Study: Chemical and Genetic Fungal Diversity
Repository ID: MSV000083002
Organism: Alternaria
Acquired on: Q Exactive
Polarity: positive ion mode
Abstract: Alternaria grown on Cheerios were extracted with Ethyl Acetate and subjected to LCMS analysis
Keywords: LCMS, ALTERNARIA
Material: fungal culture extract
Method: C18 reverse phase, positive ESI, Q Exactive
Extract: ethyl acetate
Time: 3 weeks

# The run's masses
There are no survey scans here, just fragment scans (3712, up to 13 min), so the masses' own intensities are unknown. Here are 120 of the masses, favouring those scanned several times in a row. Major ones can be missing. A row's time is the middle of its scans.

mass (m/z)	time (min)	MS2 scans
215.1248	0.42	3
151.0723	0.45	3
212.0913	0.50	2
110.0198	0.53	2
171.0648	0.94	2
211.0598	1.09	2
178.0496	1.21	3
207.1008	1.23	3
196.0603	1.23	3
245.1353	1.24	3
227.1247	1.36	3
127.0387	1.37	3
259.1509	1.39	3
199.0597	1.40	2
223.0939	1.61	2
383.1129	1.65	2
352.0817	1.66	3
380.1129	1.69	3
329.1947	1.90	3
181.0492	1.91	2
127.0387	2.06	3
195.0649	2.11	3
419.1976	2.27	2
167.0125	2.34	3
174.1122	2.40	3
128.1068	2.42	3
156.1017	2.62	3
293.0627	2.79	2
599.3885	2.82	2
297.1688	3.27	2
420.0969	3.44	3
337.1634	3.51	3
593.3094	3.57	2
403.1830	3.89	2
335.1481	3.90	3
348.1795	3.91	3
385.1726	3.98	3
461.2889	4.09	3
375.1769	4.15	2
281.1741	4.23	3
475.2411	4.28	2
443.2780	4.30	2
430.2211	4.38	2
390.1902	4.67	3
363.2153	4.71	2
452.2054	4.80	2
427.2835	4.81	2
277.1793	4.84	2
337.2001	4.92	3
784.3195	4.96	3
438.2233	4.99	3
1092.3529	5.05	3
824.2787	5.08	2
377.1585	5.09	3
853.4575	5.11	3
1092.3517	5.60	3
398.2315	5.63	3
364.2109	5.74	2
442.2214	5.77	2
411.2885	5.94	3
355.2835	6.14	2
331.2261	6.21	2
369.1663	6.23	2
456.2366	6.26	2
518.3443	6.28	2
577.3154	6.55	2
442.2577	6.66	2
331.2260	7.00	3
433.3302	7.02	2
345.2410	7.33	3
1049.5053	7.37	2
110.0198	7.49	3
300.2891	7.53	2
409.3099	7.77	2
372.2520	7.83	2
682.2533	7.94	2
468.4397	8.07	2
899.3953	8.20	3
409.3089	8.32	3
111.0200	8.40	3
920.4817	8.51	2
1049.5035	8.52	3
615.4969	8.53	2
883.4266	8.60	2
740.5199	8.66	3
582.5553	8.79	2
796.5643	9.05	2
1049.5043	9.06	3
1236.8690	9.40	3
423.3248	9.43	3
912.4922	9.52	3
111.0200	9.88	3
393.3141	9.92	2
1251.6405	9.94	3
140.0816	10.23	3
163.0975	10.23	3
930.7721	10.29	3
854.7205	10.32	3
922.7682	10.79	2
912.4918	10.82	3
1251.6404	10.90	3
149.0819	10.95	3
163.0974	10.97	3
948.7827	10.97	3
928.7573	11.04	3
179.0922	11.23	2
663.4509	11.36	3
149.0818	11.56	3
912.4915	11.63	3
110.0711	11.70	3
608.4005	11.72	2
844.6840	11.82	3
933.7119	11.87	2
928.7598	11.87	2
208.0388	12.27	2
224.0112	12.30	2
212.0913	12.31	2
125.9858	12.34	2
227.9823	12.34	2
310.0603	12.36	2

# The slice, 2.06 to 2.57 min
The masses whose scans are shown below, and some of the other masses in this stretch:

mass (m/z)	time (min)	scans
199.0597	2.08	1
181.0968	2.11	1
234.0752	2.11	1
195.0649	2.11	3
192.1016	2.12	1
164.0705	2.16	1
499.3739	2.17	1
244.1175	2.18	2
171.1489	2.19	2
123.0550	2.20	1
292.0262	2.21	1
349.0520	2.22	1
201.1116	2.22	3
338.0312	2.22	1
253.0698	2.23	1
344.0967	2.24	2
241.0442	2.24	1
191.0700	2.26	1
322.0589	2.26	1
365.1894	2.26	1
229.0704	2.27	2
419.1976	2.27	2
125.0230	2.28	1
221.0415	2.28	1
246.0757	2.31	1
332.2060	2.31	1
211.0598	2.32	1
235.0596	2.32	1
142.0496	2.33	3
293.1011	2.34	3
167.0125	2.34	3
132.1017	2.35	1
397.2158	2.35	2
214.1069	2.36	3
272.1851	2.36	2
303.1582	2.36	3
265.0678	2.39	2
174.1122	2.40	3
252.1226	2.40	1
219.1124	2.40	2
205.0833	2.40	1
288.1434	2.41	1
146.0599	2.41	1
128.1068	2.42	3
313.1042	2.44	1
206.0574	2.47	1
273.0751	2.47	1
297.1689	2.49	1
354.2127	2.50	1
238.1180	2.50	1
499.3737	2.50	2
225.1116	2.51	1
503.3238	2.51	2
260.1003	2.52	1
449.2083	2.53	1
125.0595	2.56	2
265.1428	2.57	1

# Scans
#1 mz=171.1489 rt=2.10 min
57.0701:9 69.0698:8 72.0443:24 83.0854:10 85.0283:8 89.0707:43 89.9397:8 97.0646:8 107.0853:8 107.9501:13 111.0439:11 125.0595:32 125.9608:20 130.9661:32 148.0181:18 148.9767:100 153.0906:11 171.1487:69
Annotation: The ion is C9H19N2O+. This scan alone may not settle the call. Much of the strong signal is not assigned to this ion.

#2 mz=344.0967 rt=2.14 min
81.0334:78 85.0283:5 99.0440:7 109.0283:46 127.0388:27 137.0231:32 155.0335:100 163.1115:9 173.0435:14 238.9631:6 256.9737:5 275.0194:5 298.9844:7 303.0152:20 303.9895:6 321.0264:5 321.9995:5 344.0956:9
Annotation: C14H18NO9+; most likely C14H14O9 as [M+NH4]+. No structure assigned.
Assigned peaks:
  344.0956 precursor
  173.0435 C7H9O5+
  163.1115 C11H15O+
  155.0335 C7H7O4+
  137.0231 C7H5O3+
  127.0388 C6H7O3+
  109.0283 C6H5O2+
  99.0440 C5H7O2+
  85.0283 C4H5O2+
  81.0334 C5H5O+

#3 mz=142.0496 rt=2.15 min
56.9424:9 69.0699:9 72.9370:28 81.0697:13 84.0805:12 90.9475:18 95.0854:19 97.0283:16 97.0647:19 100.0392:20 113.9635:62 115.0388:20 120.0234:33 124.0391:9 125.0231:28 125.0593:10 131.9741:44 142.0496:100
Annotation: The ion is C6H8NO3+. This scan alone may not settle the call.

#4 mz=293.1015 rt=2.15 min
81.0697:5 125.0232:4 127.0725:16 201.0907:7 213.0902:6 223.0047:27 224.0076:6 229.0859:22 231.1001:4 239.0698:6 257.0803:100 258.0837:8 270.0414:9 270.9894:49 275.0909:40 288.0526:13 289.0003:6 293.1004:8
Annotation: [M+H]+ of C15H16O6, probably Altenuene, COc1cc(O)c2c(c1)C1=CC(O)C(O)CC1(C)OC2=O.
Chance of each structure for C15H16O6 [M+H]+:
  Altenuene, COc1cc(O)c2c(c1)C1=CC(O)C(O)CC1(C)OC2=O 87%
  other 13%
Assigned peaks:
  293.1004 precursor
  275.0909 C15H15O5+ (H2O lost)
  257.0803 C15H13O4+ (2 H2O lost)
  239.0698 C15H11O3+ (3 H2O lost)
  229.0859 C14H13O3+ (CH2O2 + H2O lost)
  213.0902 C14H13O2+ (CH4O4 lost)
  201.0907 C13H13O2+ (C2H4O4 lost)
  125.0232 C6H5O3+
  81.0697 C6H9+

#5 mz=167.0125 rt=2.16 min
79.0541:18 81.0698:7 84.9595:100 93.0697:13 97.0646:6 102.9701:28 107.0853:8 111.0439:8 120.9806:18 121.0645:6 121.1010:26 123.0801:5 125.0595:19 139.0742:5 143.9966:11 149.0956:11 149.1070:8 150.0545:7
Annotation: Probably not a sample metabolite as such: calcium adduct ion, CaC5H7N2O2+. This scan alone may not settle the call.

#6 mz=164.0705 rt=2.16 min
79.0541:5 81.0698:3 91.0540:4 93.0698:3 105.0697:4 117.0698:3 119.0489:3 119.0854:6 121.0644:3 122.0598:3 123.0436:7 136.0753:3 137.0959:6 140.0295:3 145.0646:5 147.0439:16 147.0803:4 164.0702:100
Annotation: Ion formula probably C9H10NO2+.
Assigned peaks:
  164.0702 precursor
  147.0439 C9H7O2+ (NH3 lost)
  136.0753 C8H10NO+ (CO lost)
  123.0436 C7H7O2+ (C2H3N lost)
  122.0598 C7H8NO+ (C2H2O lost)
  121.0644 C8H9O+ (HNCO lost)
  119.0489 C8H7O+ (CH3NO lost)
  105.0697 C8H9+ (CHNO2 lost)
  93.0698 C7H9+ (C2HNO2 lost)
  91.0540 C7H7+ (C2H3NO2 lost)
  81.0698 C6H9+ (C3HNO2 lost)
  79.0541 C6H7+ (C3H3NO2 lost)

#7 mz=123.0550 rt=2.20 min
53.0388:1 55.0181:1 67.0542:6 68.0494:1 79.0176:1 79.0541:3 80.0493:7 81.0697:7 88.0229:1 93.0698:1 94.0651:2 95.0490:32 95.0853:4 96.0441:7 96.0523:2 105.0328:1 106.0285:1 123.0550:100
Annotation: The ion is C6H7N2O+.

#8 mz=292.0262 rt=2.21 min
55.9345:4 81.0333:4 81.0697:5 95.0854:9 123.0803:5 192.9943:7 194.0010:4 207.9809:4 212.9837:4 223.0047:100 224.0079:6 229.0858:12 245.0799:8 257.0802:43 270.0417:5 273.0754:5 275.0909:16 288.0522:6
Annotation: Small ions: 81.0697 C6H9+.

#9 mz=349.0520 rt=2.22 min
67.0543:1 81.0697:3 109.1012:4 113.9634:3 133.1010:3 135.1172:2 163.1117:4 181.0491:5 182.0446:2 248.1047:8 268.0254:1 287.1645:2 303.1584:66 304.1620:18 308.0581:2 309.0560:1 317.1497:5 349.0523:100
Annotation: Comes out with scan 2, and together they fit one molecule, C14H14O9, as [M+NH4]+ there and [M+Na]+ here. So this ion is probably C14H14NaO9+.

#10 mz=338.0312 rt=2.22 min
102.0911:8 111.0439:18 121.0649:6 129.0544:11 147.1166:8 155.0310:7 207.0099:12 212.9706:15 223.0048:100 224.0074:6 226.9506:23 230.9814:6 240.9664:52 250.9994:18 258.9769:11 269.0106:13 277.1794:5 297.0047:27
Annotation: Small ions: 129.0544 C6H9O3+, 121.0649 C8H9O+, 111.0439 C6H7O2+, 102.0911 C5H12NO+.

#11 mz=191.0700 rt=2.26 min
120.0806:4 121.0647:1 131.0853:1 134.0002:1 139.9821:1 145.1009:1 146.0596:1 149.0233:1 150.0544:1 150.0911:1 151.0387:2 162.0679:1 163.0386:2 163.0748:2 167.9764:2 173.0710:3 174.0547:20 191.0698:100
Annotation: Probably not a sample metabolite as such: calcium adduct ion, CaC5H15N2O3+.

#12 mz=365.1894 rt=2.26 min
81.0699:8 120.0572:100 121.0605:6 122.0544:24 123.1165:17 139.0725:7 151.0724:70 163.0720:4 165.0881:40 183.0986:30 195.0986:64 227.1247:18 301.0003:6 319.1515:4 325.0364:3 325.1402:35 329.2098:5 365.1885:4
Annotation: Small ions: 123.1165 C9H15+, 81.0699 C6H9+.

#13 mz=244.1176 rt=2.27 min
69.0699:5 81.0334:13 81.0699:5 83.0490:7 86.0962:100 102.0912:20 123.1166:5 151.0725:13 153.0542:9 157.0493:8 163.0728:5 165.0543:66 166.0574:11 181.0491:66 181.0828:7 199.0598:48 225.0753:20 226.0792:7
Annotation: The ion is C11H18NO5+.
Assigned peaks:
  199.0598 C9H11O5+ (C2H7N lost)
  181.0491 C9H9O4+
  165.0543 C9H9O3+
  157.0493 C7H9O4+ (C4H9NO lost)
  153.0542 C8H9O3+ (C3H9NO2 lost)
  123.1166 C9H15+
  83.0490 C5H7O+
  81.0699 C6H9+
  81.0334 C5H5O+
  69.0699 C5H9+

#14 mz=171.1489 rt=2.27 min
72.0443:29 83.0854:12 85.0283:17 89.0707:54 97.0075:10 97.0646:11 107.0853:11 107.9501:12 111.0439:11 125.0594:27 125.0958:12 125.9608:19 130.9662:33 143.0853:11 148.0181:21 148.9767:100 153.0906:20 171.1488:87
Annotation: Ion formula probably C9H19N2O+. Much of the strong signal is not assigned to this ion.

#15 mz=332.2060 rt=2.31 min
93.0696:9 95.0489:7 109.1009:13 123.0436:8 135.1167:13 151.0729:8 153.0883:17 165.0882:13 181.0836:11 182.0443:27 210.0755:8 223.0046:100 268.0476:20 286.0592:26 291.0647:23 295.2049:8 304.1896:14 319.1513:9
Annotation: Ion formula probably C16H30NO6+. This scan alone may not settle the call.

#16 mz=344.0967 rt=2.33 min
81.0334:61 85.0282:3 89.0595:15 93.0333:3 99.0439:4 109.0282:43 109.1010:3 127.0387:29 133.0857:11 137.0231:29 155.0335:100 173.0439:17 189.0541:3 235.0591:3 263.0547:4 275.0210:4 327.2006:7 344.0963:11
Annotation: The ion is C14H18NO9+.
Assigned peaks:
  344.0963 precursor
  263.0547 C13H11O6+
  173.0439 C7H9O5+
  155.0335 C7H7O4+
  137.0231 C7H5O3+
  133.0857 C6H13O3+
  127.0387 C6H7O3+
  109.0282 C6H5O2+
  89.0595 C4H9O2+
  81.0334 C5H5O+

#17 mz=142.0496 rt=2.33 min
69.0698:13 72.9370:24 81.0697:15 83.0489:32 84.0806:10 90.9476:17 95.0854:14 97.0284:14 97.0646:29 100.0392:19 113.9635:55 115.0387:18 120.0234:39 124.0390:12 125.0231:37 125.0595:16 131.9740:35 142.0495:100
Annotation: The ion is C6H8NO3+. This scan alone may not settle the call.

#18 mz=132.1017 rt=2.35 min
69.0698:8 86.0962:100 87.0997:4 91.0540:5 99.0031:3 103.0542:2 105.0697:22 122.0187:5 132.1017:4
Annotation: C6H14NO2+; most likely C6H13NO2 as [M+H]+. No structure assigned. Class: Carboxylic acids and derivatives.
Chance of each structure for C6H13NO2 [M+H]+:
  Leucine, CC(C)CC(N)C(=O)O 15%
  Isoleucine, CCC(C)C(N)C(=O)O 4%
  Norleucine, CCCCC(N)C(=O)O 4%
  other 77%
Assigned peaks:
  132.1017 precursor
  86.0962 C5H12N+ (CH2O2 lost)
  69.0698 C5H9+ (CH5NO2 lost)

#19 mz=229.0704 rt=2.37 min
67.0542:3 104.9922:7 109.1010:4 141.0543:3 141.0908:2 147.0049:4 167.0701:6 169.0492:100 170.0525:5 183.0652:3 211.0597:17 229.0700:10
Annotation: C10H13O6+; most likely C10H12O6 as [M+H]+. No structure assigned.
Assigned peaks:
  229.0700 precursor
  211.0597 C10H11O5+ (H2O lost)
  169.0492 C8H9O4+ (C2H4O2 lost)
  167.0701 C9H11O3+ (CH2O3 lost)

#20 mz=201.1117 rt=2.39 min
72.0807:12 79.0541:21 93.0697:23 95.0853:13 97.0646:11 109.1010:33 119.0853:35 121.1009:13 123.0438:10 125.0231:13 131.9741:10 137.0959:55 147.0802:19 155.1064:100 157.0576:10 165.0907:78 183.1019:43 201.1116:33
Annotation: C10H17O4+; most likely C10H16O4 as [M+H]+. No structure assigned.
Assigned peaks:
  201.1116 precursor
  183.1019 C10H15O3+ (H2O lost)
  165.0907 C10H13O2+ (2 H2O lost)
  155.1064 C9H15O2+ (CH2O2 lost)
  147.0802 C10H11O+ (3 H2O lost)
  137.0959 C9H13O+ (CH2O2 + H2O lost)
  123.0438 C7H7O2+
  121.1009 C9H13+ (CH4O4 lost)
  119.0853 C9H11+
  109.1010 C8H13+ (C2H4O4 lost)
  97.0646 C6H9O+
  95.0853 C7H11+
  93.0697 C7H9+
  79.0541 C6H7+

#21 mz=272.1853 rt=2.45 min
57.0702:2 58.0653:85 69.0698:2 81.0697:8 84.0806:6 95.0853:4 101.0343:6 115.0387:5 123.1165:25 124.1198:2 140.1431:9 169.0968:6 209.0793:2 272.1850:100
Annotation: C14H26NO4+; most likely C14H25NO4 as [M+H]+. No structure assigned. Class: Fatty Acyls.
Chance of each structure for C14H25NO4 [M+H]+:
  COC(=O)CCC(=O)OC1CC(C)(C)NC(C)(C)C1 25%
  CC1(C)CC(OC(=O)CCCC(=O)O)CC(C)(C)N1 23%
  CC(CC(=O)OC1CC(C)(C)NC(C)(C)C1)C(=O)O 4%
  other 48%
Assigned peaks:
  272.1850 precursor
  140.1431 C9H18N+
  123.1165 C9H15+
  115.0387 C5H7O3+
  95.0853 C7H11+
  84.0806 C5H10N+
  81.0697 C6H9+
  58.0653 C3H8N+

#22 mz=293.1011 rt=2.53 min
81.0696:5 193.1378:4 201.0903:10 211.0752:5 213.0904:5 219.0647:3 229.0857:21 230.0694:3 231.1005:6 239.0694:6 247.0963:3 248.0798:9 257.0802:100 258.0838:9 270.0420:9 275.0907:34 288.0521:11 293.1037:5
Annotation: Tentative: Altenuene (C15H16O6, [M+H]+), COc1cc(O)c2c(c1)C1=CC(O)C(O)CC1(C)OC2=O, or a close isomer. Belongs to Organoheterocyclic compounds / Benzopyrans.
Assigned peaks:
  293.1037 precursor
  275.0907 C15H15O5+ (H2O lost)
  257.0802 C15H13O4+ (2 H2O lost)
  239.0694 C15H11O3+ (3 H2O lost)
  231.1005 C14H15O3+ (CH2O3 lost)
  229.0857 C14H13O3+ (CH2O2 + H2O lost)
  213.0904 C14H13O2+ (CH4O4 lost)
  211.0752 C14H11O2+
  201.0903 C13H13O2+ (C2H4O4 lost)

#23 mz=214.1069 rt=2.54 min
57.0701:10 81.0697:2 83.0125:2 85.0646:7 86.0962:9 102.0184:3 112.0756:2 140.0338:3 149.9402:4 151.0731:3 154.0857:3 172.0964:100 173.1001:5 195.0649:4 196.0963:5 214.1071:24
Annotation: The ion is C10H16NO4+.
Assigned peaks:
  214.1071 precursor
  196.0963 C10H14NO3+ (H2O lost)
  172.0964 C8H14NO3+ (C2H2O lost)
  86.0962 C5H12N+
  85.0646 C5H9O+
  57.0701 C4H9+

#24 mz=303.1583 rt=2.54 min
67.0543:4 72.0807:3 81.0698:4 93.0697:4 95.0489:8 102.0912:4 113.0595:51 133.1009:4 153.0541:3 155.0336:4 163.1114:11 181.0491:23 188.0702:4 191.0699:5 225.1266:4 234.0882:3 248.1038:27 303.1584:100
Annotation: The ion is C18H23O4+.
Assigned peaks:
  303.1584 precursor
  248.1038 C14H16O4+•
  225.1266 C16H17O+ (C2H6O3 lost)
  191.0699 C11H11O3+
  181.0491 C9H9O4+
  163.1114 C11H15O+
  155.0336 C7H7O4+
  153.0541 C8H9O3+
  133.1009 C10H13+
  113.0595 C6H9O2+
  95.0489 C6H7O+
  93.0697 C7H9+
  81.0698 C6H9+
  67.0543 C5H7+

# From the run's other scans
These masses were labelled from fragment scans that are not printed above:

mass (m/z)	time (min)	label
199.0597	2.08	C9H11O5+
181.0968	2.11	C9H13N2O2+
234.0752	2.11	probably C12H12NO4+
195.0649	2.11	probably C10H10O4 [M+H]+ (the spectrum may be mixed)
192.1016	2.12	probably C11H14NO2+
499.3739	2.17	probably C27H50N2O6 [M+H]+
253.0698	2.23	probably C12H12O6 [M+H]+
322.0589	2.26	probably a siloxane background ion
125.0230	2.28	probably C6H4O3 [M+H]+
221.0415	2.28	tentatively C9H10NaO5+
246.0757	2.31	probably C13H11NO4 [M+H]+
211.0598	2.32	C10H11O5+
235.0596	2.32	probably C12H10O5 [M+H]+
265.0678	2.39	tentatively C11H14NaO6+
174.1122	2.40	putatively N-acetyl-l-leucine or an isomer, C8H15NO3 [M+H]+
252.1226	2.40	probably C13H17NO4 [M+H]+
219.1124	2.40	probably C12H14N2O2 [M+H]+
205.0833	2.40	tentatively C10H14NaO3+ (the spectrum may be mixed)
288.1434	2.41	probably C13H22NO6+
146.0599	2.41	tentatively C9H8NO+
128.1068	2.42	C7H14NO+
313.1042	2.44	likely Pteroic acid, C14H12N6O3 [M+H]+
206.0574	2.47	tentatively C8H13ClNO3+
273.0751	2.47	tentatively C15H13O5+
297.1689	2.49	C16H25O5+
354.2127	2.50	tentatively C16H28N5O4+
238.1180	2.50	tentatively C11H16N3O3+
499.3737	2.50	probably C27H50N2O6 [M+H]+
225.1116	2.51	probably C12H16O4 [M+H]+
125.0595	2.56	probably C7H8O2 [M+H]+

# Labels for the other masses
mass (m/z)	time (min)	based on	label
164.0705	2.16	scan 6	tentatively C9H10NO2+
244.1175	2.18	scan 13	C11H18NO5+
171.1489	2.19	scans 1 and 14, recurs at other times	probably C9H19N2O+ (the spectrum may be mixed) (perhaps background, or a peak's tail)
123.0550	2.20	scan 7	probably C6H7N2O+
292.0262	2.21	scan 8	unassigned
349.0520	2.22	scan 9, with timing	probably [M+Na]+ of the molecule that gives 344.0967 (C14H14O9)
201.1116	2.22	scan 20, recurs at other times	probably C10H16O4 [M+H]+ (perhaps background, or a peak's tail)
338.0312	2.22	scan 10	unassigned
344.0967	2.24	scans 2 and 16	probably C14H14O9 [M+NH4]+
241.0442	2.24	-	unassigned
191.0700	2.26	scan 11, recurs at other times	probably a calcium adduct ion (perhaps background, or a peak's tail)
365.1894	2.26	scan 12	unassigned
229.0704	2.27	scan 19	probably C10H12O6 [M+H]+
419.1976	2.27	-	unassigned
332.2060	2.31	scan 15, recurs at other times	tentatively C16H30NO6+ (perhaps background, or a peak's tail)
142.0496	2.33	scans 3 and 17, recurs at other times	probably C6H8NO3+ (perhaps background, or a peak's tail)
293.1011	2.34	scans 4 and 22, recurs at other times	likely Altenuene, C15H16O6 [M+H]+ (perhaps background, or a peak's tail)
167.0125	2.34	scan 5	probably a calcium adduct ion
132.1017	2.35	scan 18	probably C6H13NO2 [M+H]+
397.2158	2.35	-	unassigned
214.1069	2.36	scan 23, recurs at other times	C10H16NO4+ (perhaps background, or a peak's tail)
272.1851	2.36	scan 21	probably C14H25NO4 [M+H]+
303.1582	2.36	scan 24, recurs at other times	C18H23O4+ (perhaps background, or a peak's tail)
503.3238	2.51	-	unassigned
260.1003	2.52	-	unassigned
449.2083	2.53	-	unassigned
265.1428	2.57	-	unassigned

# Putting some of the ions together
- At 2.24 min, 2 masses probably come from one molecule, C14H14O9: 344.0967 [M+NH4]+ and 349.0520 [M+Na]+.